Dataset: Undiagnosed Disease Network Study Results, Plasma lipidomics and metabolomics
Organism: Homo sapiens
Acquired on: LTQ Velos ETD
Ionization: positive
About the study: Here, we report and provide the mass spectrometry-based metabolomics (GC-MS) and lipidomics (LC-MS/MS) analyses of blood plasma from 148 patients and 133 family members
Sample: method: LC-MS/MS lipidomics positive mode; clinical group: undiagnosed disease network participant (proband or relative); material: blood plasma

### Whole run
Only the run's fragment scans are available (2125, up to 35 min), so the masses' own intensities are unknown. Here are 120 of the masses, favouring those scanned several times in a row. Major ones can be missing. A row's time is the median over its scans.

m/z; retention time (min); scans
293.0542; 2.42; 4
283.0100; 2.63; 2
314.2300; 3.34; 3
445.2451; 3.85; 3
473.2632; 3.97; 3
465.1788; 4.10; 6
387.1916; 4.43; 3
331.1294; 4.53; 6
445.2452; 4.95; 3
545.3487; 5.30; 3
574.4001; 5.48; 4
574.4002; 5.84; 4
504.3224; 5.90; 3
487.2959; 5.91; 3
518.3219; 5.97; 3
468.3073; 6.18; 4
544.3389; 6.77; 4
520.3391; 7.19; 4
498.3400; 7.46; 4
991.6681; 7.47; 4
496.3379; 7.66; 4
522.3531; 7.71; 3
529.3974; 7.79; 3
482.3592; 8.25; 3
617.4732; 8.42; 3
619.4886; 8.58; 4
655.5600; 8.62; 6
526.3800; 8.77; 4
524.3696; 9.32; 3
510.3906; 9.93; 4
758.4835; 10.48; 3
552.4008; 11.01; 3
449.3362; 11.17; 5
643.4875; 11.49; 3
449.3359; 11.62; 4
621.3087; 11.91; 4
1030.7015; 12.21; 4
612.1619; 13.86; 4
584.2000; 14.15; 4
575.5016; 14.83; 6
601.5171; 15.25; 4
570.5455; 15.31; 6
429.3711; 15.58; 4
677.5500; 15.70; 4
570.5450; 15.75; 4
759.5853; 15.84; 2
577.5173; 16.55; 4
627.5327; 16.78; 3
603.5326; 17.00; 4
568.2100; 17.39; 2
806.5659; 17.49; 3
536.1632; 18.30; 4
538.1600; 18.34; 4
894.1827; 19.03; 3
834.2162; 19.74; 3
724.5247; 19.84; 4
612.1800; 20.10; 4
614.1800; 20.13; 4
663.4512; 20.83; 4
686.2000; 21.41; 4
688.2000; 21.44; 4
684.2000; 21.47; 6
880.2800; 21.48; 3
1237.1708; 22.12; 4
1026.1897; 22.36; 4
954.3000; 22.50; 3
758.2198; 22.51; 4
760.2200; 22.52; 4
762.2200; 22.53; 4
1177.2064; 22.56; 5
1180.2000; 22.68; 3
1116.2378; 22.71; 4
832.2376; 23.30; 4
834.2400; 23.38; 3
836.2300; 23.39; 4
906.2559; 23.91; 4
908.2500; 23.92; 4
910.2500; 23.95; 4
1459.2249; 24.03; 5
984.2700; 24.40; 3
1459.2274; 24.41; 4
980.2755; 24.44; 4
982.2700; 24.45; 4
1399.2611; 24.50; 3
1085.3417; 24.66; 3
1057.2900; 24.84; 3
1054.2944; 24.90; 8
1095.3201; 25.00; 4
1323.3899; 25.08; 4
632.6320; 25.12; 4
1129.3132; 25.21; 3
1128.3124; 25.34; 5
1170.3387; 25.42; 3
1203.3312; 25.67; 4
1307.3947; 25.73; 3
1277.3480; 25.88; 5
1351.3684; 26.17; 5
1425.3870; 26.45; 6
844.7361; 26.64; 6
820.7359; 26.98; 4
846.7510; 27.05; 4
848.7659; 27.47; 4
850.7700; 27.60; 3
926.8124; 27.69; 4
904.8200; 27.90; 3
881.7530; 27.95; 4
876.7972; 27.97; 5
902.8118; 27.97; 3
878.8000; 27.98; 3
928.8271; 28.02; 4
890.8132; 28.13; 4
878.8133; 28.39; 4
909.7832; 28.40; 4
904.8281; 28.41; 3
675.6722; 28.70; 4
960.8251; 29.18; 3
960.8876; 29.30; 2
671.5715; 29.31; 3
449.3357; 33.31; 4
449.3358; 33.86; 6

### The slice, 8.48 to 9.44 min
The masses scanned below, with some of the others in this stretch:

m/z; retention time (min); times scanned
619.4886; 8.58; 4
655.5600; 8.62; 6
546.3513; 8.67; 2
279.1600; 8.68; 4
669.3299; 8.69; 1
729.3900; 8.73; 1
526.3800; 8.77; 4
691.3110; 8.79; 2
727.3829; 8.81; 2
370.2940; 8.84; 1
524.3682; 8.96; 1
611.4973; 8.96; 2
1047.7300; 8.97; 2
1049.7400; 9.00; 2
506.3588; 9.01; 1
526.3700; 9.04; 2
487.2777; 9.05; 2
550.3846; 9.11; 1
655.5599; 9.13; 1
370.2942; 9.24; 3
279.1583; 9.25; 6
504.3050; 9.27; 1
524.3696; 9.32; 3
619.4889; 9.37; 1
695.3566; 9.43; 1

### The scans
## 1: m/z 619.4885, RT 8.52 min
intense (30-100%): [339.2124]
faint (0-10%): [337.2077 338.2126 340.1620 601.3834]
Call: Tentative composition C36H68NaO6+. A better scan would help confirm this. (p = 0.82).
Peaks: 339.2124 C17H32NaO5+

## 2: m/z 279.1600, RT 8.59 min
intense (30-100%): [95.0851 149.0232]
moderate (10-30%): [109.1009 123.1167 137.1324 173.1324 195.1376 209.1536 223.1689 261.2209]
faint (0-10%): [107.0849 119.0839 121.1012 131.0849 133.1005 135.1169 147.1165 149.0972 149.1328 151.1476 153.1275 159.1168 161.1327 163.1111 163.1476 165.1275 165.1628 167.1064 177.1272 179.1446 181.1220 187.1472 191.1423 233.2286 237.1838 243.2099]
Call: Likely formula C16H22O4 ([M+H]+, ion C16H23O4+). (p = 0.97).
Peaks: 223.1689 C14H23O2+ (loss of C2O2); 209.1536 C13H21O2+ (loss of C3H2O2); 195.1376 C12H19O2+ (loss of C4H4O2); 191.1423 C13H19O+ (loss of C3H4O3); 187.1472 C14H19+ (loss of C2H4O4); 181.1220 C11H17O2+ (loss of C5H6O2); 177.1272 C12H17O+ (loss of C4H6O3); 173.1324 C13H17+ (loss of C3H6O4); 163.1111 C11H15O+ (loss of C5H8O3); 151.1476 C11H19+ (loss of C5H4O4); 149.1328 C11H17+ (loss of C5H6O4); 149.0232 C8H5O3+ (loss of C8H18O); 147.1165 C11H15+ (loss of C5H8O4); 137.1324 C10H17+ (loss of C6H6O4); 135.1169 C10H15+ (loss of C6H8O4); 133.1005 C10H13+ (loss of C6H10O4); 123.1167 C9H15+ (loss of C7H8O4); 109.1009 C8H13+ (loss of C8H10O4); 95.0851 C7H11+ (loss of C9H12O4)

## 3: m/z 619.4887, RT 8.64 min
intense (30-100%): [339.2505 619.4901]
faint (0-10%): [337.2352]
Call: Tentative composition C36H68NaO6+. (p = 0.90).
Peaks: 619.4901 C36H68NaO6+ (precursor); 339.2505 C18H36NaO4+

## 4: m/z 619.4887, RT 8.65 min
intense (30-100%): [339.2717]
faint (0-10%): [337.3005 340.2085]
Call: Tentative composition C36H68NaO6+. A better scan would help confirm this. Much of the strong signal is not assigned to this ion.

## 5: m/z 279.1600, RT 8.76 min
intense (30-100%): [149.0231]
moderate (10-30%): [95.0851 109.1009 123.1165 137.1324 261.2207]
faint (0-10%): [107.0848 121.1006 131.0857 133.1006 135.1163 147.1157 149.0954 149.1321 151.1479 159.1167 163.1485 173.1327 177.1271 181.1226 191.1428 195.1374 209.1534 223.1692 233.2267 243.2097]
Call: Likely formula C16H22O4 ([M+H]+, ion C16H23O4+). (p = 0.99).
Peaks: 223.1692 C14H23O2+ (loss of C2O2); 209.1534 C13H21O2+ (loss of C3H2O2); 195.1374 C12H19O2+ (loss of C4H4O2); 173.1327 C13H17+ (loss of C3H6O4); 151.1479 C11H19+ (loss of C5H4O4); 149.1321 C11H17+ (loss of C5H6O4); 149.0231 C8H5O3+ (loss of C8H18O); 137.1324 C10H17+ (loss of C6H6O4); 135.1163 C10H15+ (loss of C6H8O4); 123.1165 C9H15+ (loss of C7H8O4); 121.1006 C9H13+ (loss of C7H10O4); 109.1009 C8H13+ (loss of C8H10O4); 95.0851 C7H11+ (loss of C9H12O4)

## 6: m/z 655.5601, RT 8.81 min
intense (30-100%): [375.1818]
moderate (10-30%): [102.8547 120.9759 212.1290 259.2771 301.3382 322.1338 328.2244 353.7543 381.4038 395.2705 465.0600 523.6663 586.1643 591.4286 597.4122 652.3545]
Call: Tentative composition C38H75N2O6+. A better scan would help confirm this.

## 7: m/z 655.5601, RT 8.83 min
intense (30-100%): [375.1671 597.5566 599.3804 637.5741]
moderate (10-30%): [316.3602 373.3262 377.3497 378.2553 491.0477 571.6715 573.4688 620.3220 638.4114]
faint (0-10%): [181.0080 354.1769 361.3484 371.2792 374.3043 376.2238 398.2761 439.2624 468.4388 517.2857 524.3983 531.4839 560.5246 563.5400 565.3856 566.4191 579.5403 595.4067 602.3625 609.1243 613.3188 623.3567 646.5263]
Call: Tentative composition C38H75N2O6+. A better scan would help confirm this.

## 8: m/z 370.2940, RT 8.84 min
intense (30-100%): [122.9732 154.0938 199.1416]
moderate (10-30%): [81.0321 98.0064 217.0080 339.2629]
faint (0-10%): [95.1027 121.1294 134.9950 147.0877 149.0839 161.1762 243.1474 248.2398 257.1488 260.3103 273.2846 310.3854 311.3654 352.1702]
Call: Tentative composition C21H40NO4+. A better scan would help confirm this. Much of the strong signal is not assigned to this ion.

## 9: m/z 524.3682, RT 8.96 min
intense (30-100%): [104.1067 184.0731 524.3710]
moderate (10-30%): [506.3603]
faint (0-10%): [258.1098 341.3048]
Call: LPC 18:0, C26H54NO7P, [M+H]+; lysophosphatidylcholine by its class-specific fragments.
Peaks: 524.3710 C26H55NO7P+ (precursor); 506.3603 C26H53NO6P+ (loss of H2O); 184.0731 C5H15NO4P+; 104.1067 C5H14NO+

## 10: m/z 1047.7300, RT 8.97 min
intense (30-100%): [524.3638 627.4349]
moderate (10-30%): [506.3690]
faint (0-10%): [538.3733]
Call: Appears at about the same time as scan 9, and the two masses fit one molecule, C26H54NO7P, as [M+H]+ there and [2M+H]+ here. So this ion is probably C52H109N2O14P2+.

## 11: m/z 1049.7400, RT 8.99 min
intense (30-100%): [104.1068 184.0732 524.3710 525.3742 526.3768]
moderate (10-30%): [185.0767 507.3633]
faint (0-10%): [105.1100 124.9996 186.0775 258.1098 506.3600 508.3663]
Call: Tentative composition C52H109N2O14P2+. What was isolated is the M+2 isotope of that ion.

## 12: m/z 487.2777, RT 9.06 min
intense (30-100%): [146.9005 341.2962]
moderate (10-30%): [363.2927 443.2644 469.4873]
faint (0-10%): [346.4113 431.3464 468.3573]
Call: Tentative composition C23H45NaO7P+. A better scan would help confirm this.

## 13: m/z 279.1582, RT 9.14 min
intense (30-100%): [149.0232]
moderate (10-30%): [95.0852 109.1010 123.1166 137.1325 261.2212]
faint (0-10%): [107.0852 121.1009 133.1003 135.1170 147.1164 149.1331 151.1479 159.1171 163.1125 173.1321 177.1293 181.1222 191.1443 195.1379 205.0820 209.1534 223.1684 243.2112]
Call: Likely formula C16H22O4 ([M+H]+, ion C16H23O4+). (p = 0.99). Class: Benzene and substituted derivatives.
Peaks: 209.1534 C13H21O2+ (loss of C3H2O2); 173.1321 C13H17+ (loss of C3H6O4); 149.1331 C11H17+ (loss of C5H6O4); 149.0232 C8H5O3+ (loss of C8H18O); 137.1325 C10H17+ (loss of C6H6O4); 123.1166 C9H15+ (loss of C7H8O4); 121.1009 C9H13+ (loss of C7H10O4); 109.1010 C8H13+ (loss of C8H10O4); 95.0852 C7H11+ (loss of C9H12O4)

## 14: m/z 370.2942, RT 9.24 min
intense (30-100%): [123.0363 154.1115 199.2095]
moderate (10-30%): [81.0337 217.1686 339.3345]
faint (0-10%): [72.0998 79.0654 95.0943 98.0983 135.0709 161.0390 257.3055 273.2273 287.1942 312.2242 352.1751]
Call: Tentative composition C21H40NO4+. Much of the strong signal is not assigned to this ion.

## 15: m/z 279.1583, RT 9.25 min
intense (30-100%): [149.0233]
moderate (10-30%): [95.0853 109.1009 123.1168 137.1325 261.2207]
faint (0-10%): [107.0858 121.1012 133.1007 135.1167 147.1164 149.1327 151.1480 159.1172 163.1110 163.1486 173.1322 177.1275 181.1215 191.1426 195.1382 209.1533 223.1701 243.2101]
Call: Likely formula C16H22O4 ([M+H]+, ion C16H23O4+). (p = 0.99).
Peaks: 223.1701 C14H23O2+ (loss of C2O2); 209.1533 C13H21O2+ (loss of C3H2O2); 195.1382 C12H19O2+ (loss of C4H4O2); 173.1322 C13H17+ (loss of C3H6O4); 151.1480 C11H19+ (loss of C5H4O4); 149.1327 C11H17+ (loss of C5H6O4); 149.0233 C8H5O3+ (loss of C8H18O); 137.1325 C10H17+ (loss of C6H6O4); 135.1167 C10H15+ (loss of C6H8O4); 123.1168 C9H15+ (loss of C7H8O4); 121.1012 C9H13+ (loss of C7H10O4); 109.1009 C8H13+ (loss of C8H10O4); 95.0853 C7H11+ (loss of C9H12O4)

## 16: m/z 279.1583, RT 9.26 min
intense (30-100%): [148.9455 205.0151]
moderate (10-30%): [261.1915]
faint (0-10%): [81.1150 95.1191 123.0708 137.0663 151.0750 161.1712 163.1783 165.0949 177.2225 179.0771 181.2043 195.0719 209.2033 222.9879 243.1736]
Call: Composition C16H23O4+; not identified further. A better scan would help confirm this. Much of the strong signal is not assigned to this ion.

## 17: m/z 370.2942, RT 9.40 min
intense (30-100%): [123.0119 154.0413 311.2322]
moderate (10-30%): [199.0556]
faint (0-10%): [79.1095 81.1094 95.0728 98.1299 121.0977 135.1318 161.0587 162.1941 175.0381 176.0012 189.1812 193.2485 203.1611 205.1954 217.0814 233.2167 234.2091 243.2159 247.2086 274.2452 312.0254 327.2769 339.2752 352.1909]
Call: Tentative composition C21H40NO4+. A better scan would help confirm this.

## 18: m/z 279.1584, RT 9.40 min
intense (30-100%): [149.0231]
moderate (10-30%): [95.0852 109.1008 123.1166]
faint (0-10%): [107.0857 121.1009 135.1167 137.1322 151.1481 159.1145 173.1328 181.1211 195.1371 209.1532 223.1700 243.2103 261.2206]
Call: Likely formula C16H22O4 ([M+H]+, ion C16H23O4+). (p = 0.94). Class: Benzene and substituted derivatives.
Peaks: 209.1532 C13H21O2+ (loss of C3H2O2); 173.1328 C13H17+ (loss of C3H6O4); 151.1481 C11H19+ (loss of C5H4O4); 149.0231 C8H5O3+ (loss of C8H18O); 137.1322 C10H17+ (loss of C6H6O4); 135.1167 C10H15+ (loss of C6H8O4); 123.1166 C9H15+ (loss of C7H8O4); 109.1008 C8H13+ (loss of C8H10O4); 95.0852 C7H11+ (loss of C9H12O4)

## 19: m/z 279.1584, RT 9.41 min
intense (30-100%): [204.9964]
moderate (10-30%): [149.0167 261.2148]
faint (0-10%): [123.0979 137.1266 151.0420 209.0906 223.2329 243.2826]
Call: Composition C16H23O4+; not identified further. A better scan would help confirm this. Much of the strong signal is not assigned to this ion.

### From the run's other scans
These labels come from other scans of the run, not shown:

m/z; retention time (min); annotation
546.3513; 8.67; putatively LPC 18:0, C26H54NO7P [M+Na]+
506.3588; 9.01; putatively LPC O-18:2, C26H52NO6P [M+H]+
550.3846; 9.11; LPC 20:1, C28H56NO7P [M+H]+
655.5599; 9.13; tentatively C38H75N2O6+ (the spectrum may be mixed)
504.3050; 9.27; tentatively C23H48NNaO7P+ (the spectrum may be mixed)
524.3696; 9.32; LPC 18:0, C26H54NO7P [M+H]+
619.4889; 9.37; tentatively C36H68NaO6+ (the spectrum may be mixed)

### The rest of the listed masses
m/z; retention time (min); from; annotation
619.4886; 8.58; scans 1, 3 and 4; tentatively C36H68NaO6+
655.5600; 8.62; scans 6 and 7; tentatively C38H75N2O6+
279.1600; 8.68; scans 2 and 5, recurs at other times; probably C16H22O4 [M+H]+ (perhaps background, or a peak's tail)
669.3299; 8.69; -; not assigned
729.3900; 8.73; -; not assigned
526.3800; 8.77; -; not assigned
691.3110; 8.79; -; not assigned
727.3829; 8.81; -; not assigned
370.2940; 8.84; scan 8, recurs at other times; tentatively C21H40NO4+ (the spectrum may be mixed) (perhaps background, or a peak's tail)
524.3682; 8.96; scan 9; LPC 18:0, C26H54NO7P [M+H]+
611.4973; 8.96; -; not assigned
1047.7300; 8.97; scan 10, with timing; probably [2M+H]+ of the molecule that gives 524.3682 (LPC 18:0)
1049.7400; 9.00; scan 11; perhaps an isotope peak of C52H109N2O14P2+
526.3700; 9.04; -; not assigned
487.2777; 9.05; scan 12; tentatively C23H45NaO7P+
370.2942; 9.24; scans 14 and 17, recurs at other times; tentatively C21H40NO4+ (the spectrum may be mixed) (perhaps background, or a peak's tail)
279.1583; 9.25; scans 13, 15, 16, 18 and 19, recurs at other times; probably C16H22O4 [M+H]+ (perhaps background, or a peak's tail)
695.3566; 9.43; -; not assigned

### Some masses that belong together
- At 8.96 min, 2 masses probably come from one molecule, LPC 18:0 (C26H54NO7P): 524.3682 [M+H]+ and 1047.7300 [2M+H]+.